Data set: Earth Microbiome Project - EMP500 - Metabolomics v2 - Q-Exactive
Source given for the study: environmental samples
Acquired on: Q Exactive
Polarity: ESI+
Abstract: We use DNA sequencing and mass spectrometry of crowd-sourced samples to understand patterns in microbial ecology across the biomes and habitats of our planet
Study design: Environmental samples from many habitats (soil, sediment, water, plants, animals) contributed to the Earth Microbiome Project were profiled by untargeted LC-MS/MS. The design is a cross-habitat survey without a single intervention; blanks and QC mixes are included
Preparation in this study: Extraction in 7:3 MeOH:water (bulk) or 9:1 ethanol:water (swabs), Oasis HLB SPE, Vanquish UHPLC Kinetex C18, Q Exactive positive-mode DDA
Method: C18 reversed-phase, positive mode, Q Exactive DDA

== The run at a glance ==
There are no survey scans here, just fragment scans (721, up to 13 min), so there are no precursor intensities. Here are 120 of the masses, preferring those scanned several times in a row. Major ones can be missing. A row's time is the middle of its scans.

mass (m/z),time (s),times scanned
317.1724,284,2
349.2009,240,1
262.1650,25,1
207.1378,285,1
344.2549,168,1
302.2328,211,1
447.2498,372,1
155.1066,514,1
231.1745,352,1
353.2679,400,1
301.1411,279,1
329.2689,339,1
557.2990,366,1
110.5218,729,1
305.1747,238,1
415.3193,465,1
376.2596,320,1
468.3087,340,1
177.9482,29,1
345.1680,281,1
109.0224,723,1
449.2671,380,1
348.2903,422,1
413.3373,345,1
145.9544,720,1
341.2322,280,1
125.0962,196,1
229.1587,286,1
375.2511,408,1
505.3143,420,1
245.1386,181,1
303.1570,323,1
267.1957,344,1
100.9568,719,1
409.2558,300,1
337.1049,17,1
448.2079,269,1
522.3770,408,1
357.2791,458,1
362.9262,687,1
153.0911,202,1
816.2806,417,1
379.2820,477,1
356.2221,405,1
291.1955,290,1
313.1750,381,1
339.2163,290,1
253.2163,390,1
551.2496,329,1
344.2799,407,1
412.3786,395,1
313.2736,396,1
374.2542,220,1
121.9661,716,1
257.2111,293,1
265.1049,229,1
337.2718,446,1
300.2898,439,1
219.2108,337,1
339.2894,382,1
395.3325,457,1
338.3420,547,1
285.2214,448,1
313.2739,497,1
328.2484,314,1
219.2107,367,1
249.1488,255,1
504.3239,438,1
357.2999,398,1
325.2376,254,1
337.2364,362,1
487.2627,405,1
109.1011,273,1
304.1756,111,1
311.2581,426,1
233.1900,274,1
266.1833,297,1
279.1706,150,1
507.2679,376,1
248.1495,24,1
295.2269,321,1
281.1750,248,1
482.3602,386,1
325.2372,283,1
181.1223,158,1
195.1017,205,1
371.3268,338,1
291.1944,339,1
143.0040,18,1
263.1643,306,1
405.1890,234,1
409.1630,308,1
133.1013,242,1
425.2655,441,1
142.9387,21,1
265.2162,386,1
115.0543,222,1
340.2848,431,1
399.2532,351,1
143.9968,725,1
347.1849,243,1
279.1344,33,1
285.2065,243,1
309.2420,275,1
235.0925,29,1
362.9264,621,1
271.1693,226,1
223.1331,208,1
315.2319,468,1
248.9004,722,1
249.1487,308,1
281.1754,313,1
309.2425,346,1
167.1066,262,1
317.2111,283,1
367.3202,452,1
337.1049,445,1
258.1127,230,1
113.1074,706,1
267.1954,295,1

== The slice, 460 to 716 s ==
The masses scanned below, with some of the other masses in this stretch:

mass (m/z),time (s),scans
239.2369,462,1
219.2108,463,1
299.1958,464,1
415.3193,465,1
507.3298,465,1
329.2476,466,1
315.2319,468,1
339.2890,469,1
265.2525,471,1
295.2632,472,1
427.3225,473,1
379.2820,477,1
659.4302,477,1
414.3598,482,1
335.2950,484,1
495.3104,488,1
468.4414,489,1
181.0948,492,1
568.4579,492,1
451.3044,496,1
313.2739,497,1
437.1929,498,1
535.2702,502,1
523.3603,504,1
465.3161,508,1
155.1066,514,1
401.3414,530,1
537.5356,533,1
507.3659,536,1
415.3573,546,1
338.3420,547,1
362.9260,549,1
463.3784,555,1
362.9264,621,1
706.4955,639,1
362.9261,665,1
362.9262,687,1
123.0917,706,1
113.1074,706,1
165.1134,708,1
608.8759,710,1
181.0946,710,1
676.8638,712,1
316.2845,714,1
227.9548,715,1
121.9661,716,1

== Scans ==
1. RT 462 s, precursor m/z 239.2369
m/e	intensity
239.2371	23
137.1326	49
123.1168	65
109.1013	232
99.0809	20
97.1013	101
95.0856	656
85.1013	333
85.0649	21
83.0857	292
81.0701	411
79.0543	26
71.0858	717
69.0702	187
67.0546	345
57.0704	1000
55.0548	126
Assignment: Ion formula C16H31O+; adduct and structure open. Confidence 1.00.
Assigned peaks: 55.0548: C4H7+ | 57.0704: C4H9+ | 67.0546: C5H7+ | 69.0702: C5H9+ | 71.0858: C5H11+ | 81.0701: C6H9+ | 83.0857: C6H11+ | 85.1013: C6H13+ | 95.0856: C7H11+ | 97.1013: C7H13+ | 109.1013: C8H13+ | 123.1168: C9H15+ | 137.1326: C10H17+ | 239.2371: C16H31O+ (precursor)

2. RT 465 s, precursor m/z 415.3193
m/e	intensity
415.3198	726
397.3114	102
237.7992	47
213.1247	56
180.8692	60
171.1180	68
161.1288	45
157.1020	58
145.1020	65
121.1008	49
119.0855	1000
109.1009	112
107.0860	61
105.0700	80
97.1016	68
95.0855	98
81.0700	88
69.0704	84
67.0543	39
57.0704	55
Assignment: Ion formula C27H43O3+; adduct and structure open. Confidence 1.00.
Ranked candidates: 0.07 CC(CCCC(C)C1CCC2C3=CC=C4CC(O)CCC4(C)C3CCC21C)C(=O)O as [M+H]+ | 0.05 trihydroxycholestanoic acid, CC(CCCC(C)C1CCC2C3C(O)CC4CC(O)CCC4(C)C3CC(O)C12C)C(=O)O as [M+H-2H2O]+ | 0.88 none of these
Assigned peaks: 57.0704: C4H9+ | 69.0704: C5H9+ | 81.0700: C6H9+ | 95.0855: C7H11+ | 97.1016: C7H13+ | 105.0700: C8H9+ | 107.0860: C8H11+ | 109.1009: C8H13+ | 119.0855: C9H11+ | 145.1020: C11H13+ | 157.1020: C12H13+ | 397.3114: C27H41O2+ | 415.3198: C27H43O3+ (precursor)

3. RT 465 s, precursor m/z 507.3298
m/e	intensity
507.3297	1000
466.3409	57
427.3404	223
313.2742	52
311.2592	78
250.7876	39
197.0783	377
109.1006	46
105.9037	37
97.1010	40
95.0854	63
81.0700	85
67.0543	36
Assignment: C27H48NaO7+; most likely C27H48O7 as [M+Na]+. No structure assigned. A better scan would help confirm this. Confidence 0.79.
Assigned peaks: 67.0543: C5H7+ | 81.0700: C6H9+ | 95.0854: C7H11+ | 97.1010: C7H13+ | 109.1006: C8H13+ | 197.0783: C8H14NaO4+ | 311.2592: C19H35O3+ | 313.2742: C19H37O3+ | 507.3297: C27H48NaO7+ (precursor)

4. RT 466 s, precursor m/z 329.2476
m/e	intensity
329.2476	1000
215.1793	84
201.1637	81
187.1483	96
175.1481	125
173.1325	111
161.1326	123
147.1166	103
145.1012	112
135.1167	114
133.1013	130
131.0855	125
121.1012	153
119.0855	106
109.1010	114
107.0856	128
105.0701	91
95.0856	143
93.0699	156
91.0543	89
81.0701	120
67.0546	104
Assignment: Ion formula C22H33O2+; adduct and structure open. Confidence 1.00.
Assigned peaks: 67.0546: C5H7+ | 81.0701: C6H9+ | 91.0543: C7H7+ | 93.0699: C7H9+ | 95.0856: C7H11+ | 105.0701: C8H9+ | 107.0856: C8H11+ | 109.1010: C8H13+ | 119.0855: C9H11+ | 131.0855: C10H11+ | 133.1013: C10H13+ | 135.1167: C10H15+ | 145.1012: C11H13+ | 147.1166: C11H15+ | 161.1326: C12H17+ | 173.1325: C13H17+ | 175.1481: C13H19+ | 187.1483: C14H19+ | 201.1637: C15H21+ | 215.1793: C16H23+ | 329.2476: C22H33O2+ (precursor)

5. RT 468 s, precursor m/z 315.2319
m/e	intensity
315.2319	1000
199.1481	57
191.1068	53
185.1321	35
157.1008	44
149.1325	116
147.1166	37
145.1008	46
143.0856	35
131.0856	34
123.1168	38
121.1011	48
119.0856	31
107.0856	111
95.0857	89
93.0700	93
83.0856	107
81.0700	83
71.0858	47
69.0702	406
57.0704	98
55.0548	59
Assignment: Ion formula C21H31O2+; adduct and structure open. Confidence 1.00.
Assigned peaks: 55.0548: C4H7+ | 57.0704: C4H9+ | 69.0702: C5H9+ | 71.0858: C5H11+ | 81.0700: C6H9+ | 83.0856: C6H11+ | 93.0700: C7H9+ | 95.0857: C7H11+ | 107.0856: C8H11+ | 119.0856: C9H11+ | 123.1168: C9H15+ | 131.0856: C10H11+ | 143.0856: C11H11+ | 145.1008: C11H13+ | 147.1166: C11H15+ | 149.1325: C11H17+ | 157.1008: C12H13+ | 185.1321: C14H17+ | 191.1068: C12H15O2+ | 199.1481: C15H19+ | 315.2319: C21H31O2+ (precursor)

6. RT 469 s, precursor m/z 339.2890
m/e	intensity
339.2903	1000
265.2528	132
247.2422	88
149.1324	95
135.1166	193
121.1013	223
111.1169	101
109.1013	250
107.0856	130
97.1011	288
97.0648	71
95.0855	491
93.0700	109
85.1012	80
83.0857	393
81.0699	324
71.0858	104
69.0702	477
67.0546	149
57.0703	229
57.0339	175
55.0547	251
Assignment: C21H39O3+; most likely C21H40O4 as [M+H-H2O]+. No structure assigned. Confidence 0.98.
Assigned peaks: 55.0547: C4H7+ | 57.0339: C3H5O+ | 57.0703: C4H9+ | 67.0546: C5H7+ | 69.0702: C5H9+ | 71.0858: C5H11+ | 81.0699: C6H9+ | 83.0857: C6H11+ | 85.1012: C6H13+ | 93.0700: C7H9+ | 95.0855: C7H11+ | 97.0648: C6H9O+ | 97.1011: C7H13+ | 107.0856: C8H11+ | 109.1013: C8H13+ | 111.1169: C8H15+ | 135.1166: C10H15+ | 149.1324: C11H17+ | 247.2422: C18H31+ | 265.2528: C18H33O+ | 339.2903: C21H39O3+ (precursor)

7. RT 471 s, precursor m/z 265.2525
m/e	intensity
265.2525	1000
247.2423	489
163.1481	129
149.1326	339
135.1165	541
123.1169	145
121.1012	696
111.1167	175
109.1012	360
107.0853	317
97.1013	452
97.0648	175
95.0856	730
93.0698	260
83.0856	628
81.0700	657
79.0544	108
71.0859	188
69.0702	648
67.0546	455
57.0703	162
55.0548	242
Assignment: Ion formula C18H33O+; adduct and structure open. Confidence 1.00. Class: Fatty Acyls.
Assigned peaks: 55.0548: C4H7+ | 57.0703: C4H9+ | 67.0546: C5H7+ | 69.0702: C5H9+ | 71.0859: C5H11+ | 79.0544: C6H7+ | 81.0700: C6H9+ | 83.0856: C6H11+ | 93.0698: C7H9+ | 95.0856: C7H11+ | 97.0648: C6H9O+ | 97.1013: C7H13+ | 107.0853: C8H11+ | 109.1012: C8H13+ | 111.1167: C8H15+ | 123.1169: C9H15+ | 135.1165: C10H15+ | 149.1326: C11H17+ | 163.1481: C12H19+ | 247.2423: C18H31+ | 265.2525: C18H33O+ (precursor)

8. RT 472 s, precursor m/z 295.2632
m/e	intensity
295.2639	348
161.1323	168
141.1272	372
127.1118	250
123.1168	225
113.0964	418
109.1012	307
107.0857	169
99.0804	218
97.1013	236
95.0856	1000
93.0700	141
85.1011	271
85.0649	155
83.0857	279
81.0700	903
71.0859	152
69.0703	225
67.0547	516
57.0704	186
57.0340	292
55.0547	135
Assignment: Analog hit: FA 20:2;O | [M+H-H2O]+ | delta -12.0000 | -C. Ion formula C19H35O2+. Treat the relationship as a lead only.
Assigned peaks: 55.0547: C4H7+ | 57.0704: C4H9+ | 67.0547: C5H7+ | 69.0703: C5H9+ | 71.0859: C5H11+ | 81.0700: C6H9+ | 83.0857: C6H11+ | 85.0649: C5H9O+ | 85.1011: C6H13+ | 93.0700: C7H9+ | 95.0856: C7H11+ | 97.1013: C7H13+ | 99.0804: C6H11O+ | 107.0857: C8H11+ | 109.1012: C8H13+ | 113.0964: C7H13O+ | 123.1168: C9H15+ | 141.1272: C9H17O+ | 161.1323: C12H17+ | 295.2639: C19H35O2+ (precursor)

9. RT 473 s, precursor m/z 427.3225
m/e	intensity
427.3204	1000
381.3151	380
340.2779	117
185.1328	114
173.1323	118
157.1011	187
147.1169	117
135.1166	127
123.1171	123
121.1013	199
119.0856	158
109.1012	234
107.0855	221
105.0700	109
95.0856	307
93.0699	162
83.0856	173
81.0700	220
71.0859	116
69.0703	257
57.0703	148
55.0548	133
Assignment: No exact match. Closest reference: enoxolone, CC1(C(=O)O)CCC2(C)CCC3(C)C(=CC(=O)C4C5(C)CCC(O)C(C)(C)C5CCC43C)C2C1 ([M+H-H2O]+ 453.3363), shifted by -26.0157 (-C2H2). Ion formula C28H43O3+. Treat the relationship as a lead only.
Assigned peaks: 55.0548: C4H7+ | 57.0703: C4H9+ | 69.0703: C5H9+ | 81.0700: C6H9+ | 83.0856: C6H11+ | 93.0699: C7H9+ | 95.0856: C7H11+ | 105.0700: C8H9+ | 107.0855: C8H11+ | 109.1012: C8H13+ | 119.0856: C9H11+ | 123.1171: C9H15+ | 135.1166: C10H15+ | 147.1169: C11H15+ | 157.1011: C12H13+ | 173.1323: C13H17+ | 185.1328: C14H17+ | 381.3151: C27H41O+ | 427.3204: C28H43O3+ (precursor)

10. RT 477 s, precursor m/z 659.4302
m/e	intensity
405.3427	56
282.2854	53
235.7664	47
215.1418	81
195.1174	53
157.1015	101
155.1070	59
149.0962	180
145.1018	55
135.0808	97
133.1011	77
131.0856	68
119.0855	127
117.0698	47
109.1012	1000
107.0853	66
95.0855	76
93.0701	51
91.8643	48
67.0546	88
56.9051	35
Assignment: C42H58O6, [M+H]+: Fucoxanthin or an isomer (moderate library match). CC(=O)OC1CC(C)(C)C(=C=CC(C)=CC=CC(C)=CC=CC=C(C)C=CC=C(C)C(=O)CC23OC2(C)CC(O)CC3(C)C)C(C)(O)C1.
Assigned peaks: 67.0546: C5H7+ | 93.0701: C7H9+ | 95.0855: C7H11+ | 107.0853: C8H11+ | 109.1012: C8H13+ | 119.0855: C9H11+ | 131.0856: C10H11+ | 133.1011: C10H13+ | 135.0808: C9H11O+ | 145.1018: C11H13+ | 149.0962: C10H13O+ | 157.1015: C12H13+ | 195.1174: C15H15+

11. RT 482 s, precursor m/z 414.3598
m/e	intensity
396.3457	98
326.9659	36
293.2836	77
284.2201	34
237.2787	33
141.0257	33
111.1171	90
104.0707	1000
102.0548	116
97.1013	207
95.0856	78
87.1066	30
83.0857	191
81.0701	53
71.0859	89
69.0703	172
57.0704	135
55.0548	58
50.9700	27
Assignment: Ion formula C24H48NO4+; adduct and structure open. Confidence 1.00.
Assigned peaks: 55.0548: C4H7+ | 57.0704: C4H9+ | 69.0703: C5H9+ | 71.0859: C5H11+ | 81.0701: C6H9+ | 83.0857: C6H11+ | 95.0856: C7H11+ | 97.1013: C7H13+ | 102.0548: C4H8NO2+ | 104.0707: C4H10NO2+ | 111.1171: C8H15+ | 293.2836: C20H37O+

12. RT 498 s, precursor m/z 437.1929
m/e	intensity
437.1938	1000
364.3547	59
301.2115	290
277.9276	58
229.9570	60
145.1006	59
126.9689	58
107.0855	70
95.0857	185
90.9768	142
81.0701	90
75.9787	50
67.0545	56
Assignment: By mass alone: 107.0855 C8H11+, 95.0857 C7H11+, 81.0701 C6H9+, 67.0545 C5H7+. No confident formula. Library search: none.

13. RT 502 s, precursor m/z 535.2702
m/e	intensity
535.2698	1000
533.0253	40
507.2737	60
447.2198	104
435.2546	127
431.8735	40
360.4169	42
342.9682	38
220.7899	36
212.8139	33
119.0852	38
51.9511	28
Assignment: By mass alone: 119.0852 C9H11+. Tentative formulas, best first: C27H44NaO7S+, score 0.21. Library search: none.

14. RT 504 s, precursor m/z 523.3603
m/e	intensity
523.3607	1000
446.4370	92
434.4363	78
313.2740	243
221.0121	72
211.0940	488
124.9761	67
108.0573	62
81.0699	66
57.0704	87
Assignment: Ion formula probably C28H52NaO7+.
Assigned peaks: 57.0704: C4H9+ | 81.0699: C6H9+ | 108.0573: C7H8O+• | 211.0940: C9H16NaO4+ | 313.2740: C19H37O3+ | 523.3607: C28H52NaO7+ (precursor)

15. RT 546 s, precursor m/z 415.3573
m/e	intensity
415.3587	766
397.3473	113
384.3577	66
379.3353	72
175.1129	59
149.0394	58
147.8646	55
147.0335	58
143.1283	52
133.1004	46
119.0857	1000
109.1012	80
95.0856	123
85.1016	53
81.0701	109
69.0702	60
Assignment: Ion formula C28H47O2+; adduct and structure open. Confidence 1.00. Class: Steroids and steroid derivatives.
Assigned peaks: 69.0702: C5H9+ | 81.0701: C6H9+ | 85.1016: C6H13+ | 95.0856: C7H11+ | 109.1012: C8H13+ | 119.0857: C9H11+ | 133.1004: C10H13+ | 379.3353: C28H43+ | 397.3473: C28H45O+ | 415.3587: C28H47O2+ (precursor)

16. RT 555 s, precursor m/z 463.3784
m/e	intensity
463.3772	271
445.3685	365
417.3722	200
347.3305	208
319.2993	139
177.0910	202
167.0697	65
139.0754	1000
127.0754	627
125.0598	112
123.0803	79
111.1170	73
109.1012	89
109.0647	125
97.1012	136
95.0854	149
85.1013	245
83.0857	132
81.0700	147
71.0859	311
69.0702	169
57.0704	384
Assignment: Ion formula C29H51O4+; adduct and structure open. Confidence 0.98.
Assigned peaks: 57.0704: C4H9+ | 69.0702: C5H9+ | 71.0859: C5H11+ | 81.0700: C6H9+ | 83.0857: C6H11+ | 85.1013: C6H13+ | 95.0854: C7H11+ | 97.1012: C7H13+ | 109.0647: C7H9O+ | 109.1012: C8H13+ | 111.1170: C8H15+ | 123.0803: C8H11O+ | 125.0598: C7H9O2+ | 127.0754: C7H11O2+ | 139.0754: C8H11O2+ | 167.0697: C9H11O3+ | 177.0910: C11H13O2+ | 319.2993: C22H39O+ | 347.3305: C24H43O+ | 417.3722: C28H49O2+ | 445.3685: C29H49O3+ | 463.3772: C29H51O4+ (precursor)

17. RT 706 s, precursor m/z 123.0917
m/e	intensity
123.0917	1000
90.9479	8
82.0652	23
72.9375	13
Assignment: Ion formula C7H11N2+; adduct and structure open. Confidence 1.00.
Assigned peaks: 82.0652: C5H8N+ | 123.0917: C7H11N2+ (precursor)

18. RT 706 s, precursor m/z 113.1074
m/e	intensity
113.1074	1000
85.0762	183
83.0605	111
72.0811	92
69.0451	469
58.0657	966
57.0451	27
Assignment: C6H13N2+; most likely C6H12N2 as [M+H]+. No structure assigned. Confidence 0.81.
Ranked candidates for C6H13N2 [M]+: 0.15 cyanomethyl-ethyl-dimethylazanium, CC[N+](C)(C)CC#N | 0.85 none of these
Assigned peaks: 58.0657: C3H8N+ | 69.0451: C3H5N2+ | 72.0811: C4H10N+ | 83.0605: C4H7N2+ | 85.0762: C4H9N2+ | 113.1074: C6H13N2+ (precursor)

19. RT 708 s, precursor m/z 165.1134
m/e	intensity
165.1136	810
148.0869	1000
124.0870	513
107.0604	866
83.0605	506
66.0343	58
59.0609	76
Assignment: Ion formula C8H13N4+; adduct and structure open. Confidence 1.00.
Assigned peaks: 59.0609: C2H7N2+ | 66.0343: C4H4N+ | 83.0605: C4H7N2+ | 107.0604: C6H7N2+ | 124.0870: C6H10N3+ | 148.0869: C8H10N3+ | 165.1136: C8H13N4+ (precursor)

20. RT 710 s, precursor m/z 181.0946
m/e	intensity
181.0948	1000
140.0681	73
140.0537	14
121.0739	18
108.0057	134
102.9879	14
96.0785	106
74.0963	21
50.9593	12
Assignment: C7H14N2NaO2+; most likely C7H14N2O2 as [M+Na]+. No structure assigned. Confidence 0.95.
Ranked candidates for C7H14N2O2 [M+Na]+: 0.14 N-(diethylcarbamoyl)acetamide, CCN(CC)C(=O)NC(C)=O | 0.86 none of these
Assigned peaks: 74.0963: C4H12N+ | 96.0785: C4H11NNa+ | 108.0057: C3H3NNaO2+ | 121.0739: C5H10N2Na+ | 140.0681: C5H11NNaO2+ | 181.0948: C7H14N2NaO2+ (precursor)

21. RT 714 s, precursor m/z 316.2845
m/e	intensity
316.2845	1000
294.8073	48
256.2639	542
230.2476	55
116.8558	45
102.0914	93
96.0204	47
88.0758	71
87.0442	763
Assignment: C18H38NO3+; most likely C18H37NO3 as [M+H]+. No structure assigned. Confidence 0.81.
Ranked candidates for C18H37NO3 [M+H]+: 0.57 2-[dodecyl(2-hydroxyethyl)amino]ethyl acetate, CCCCCCCCCCCCN(CCO)CCOC(C)=O | 0.43 none of these
Assigned peaks: 87.0442: C4H7O2+ | 88.0758: C4H10NO+ | 102.0914: C5H12NO+ | 230.2476: C14H32NO+ | 256.2639: C16H34NO+ | 316.2845: C18H38NO3+ (precursor)

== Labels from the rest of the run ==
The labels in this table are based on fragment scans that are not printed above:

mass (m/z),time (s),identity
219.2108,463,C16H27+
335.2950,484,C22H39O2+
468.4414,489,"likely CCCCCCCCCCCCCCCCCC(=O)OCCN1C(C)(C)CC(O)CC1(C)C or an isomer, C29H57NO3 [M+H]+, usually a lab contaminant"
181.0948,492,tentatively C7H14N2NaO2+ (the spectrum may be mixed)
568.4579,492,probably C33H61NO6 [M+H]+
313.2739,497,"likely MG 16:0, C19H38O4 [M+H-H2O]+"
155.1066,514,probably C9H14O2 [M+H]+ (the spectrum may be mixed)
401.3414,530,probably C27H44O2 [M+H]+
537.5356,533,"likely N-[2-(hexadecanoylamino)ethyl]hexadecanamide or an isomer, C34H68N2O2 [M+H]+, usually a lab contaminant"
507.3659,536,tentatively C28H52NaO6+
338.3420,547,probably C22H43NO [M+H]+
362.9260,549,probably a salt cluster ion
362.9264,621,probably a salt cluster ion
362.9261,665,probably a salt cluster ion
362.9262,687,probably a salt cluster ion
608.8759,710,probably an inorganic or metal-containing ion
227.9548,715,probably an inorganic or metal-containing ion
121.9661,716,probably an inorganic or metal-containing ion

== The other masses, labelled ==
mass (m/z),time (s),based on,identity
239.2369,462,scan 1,C16H31O+
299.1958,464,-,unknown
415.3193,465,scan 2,C27H43O3+
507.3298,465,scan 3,probably C27H48O7 [M+Na]+
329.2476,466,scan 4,C22H33O2+
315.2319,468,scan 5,C21H31O2+
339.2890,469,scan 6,probably C21H40O4 [M+H-H2O]+
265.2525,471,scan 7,C18H33O+
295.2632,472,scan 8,C19H35O2+
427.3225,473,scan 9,C28H43O3+
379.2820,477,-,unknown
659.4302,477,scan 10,"tentatively Fucoxanthin or an isomer, C42H58O6 [M+H]+"
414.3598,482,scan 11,C24H48NO4+
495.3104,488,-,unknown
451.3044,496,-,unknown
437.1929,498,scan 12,unknown
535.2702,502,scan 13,unknown
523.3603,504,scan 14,tentatively C28H52NaO7+
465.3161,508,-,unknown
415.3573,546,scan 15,C28H47O2+
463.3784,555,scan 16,C29H51O4+
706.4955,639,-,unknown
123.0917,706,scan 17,C7H11N2+
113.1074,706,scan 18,probably C6H12N2 [M+H]+
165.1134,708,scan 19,C8H13N4+
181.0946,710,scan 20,probably C7H14N2O2 [M+Na]+
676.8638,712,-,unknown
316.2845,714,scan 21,probably C18H37NO3 [M+H]+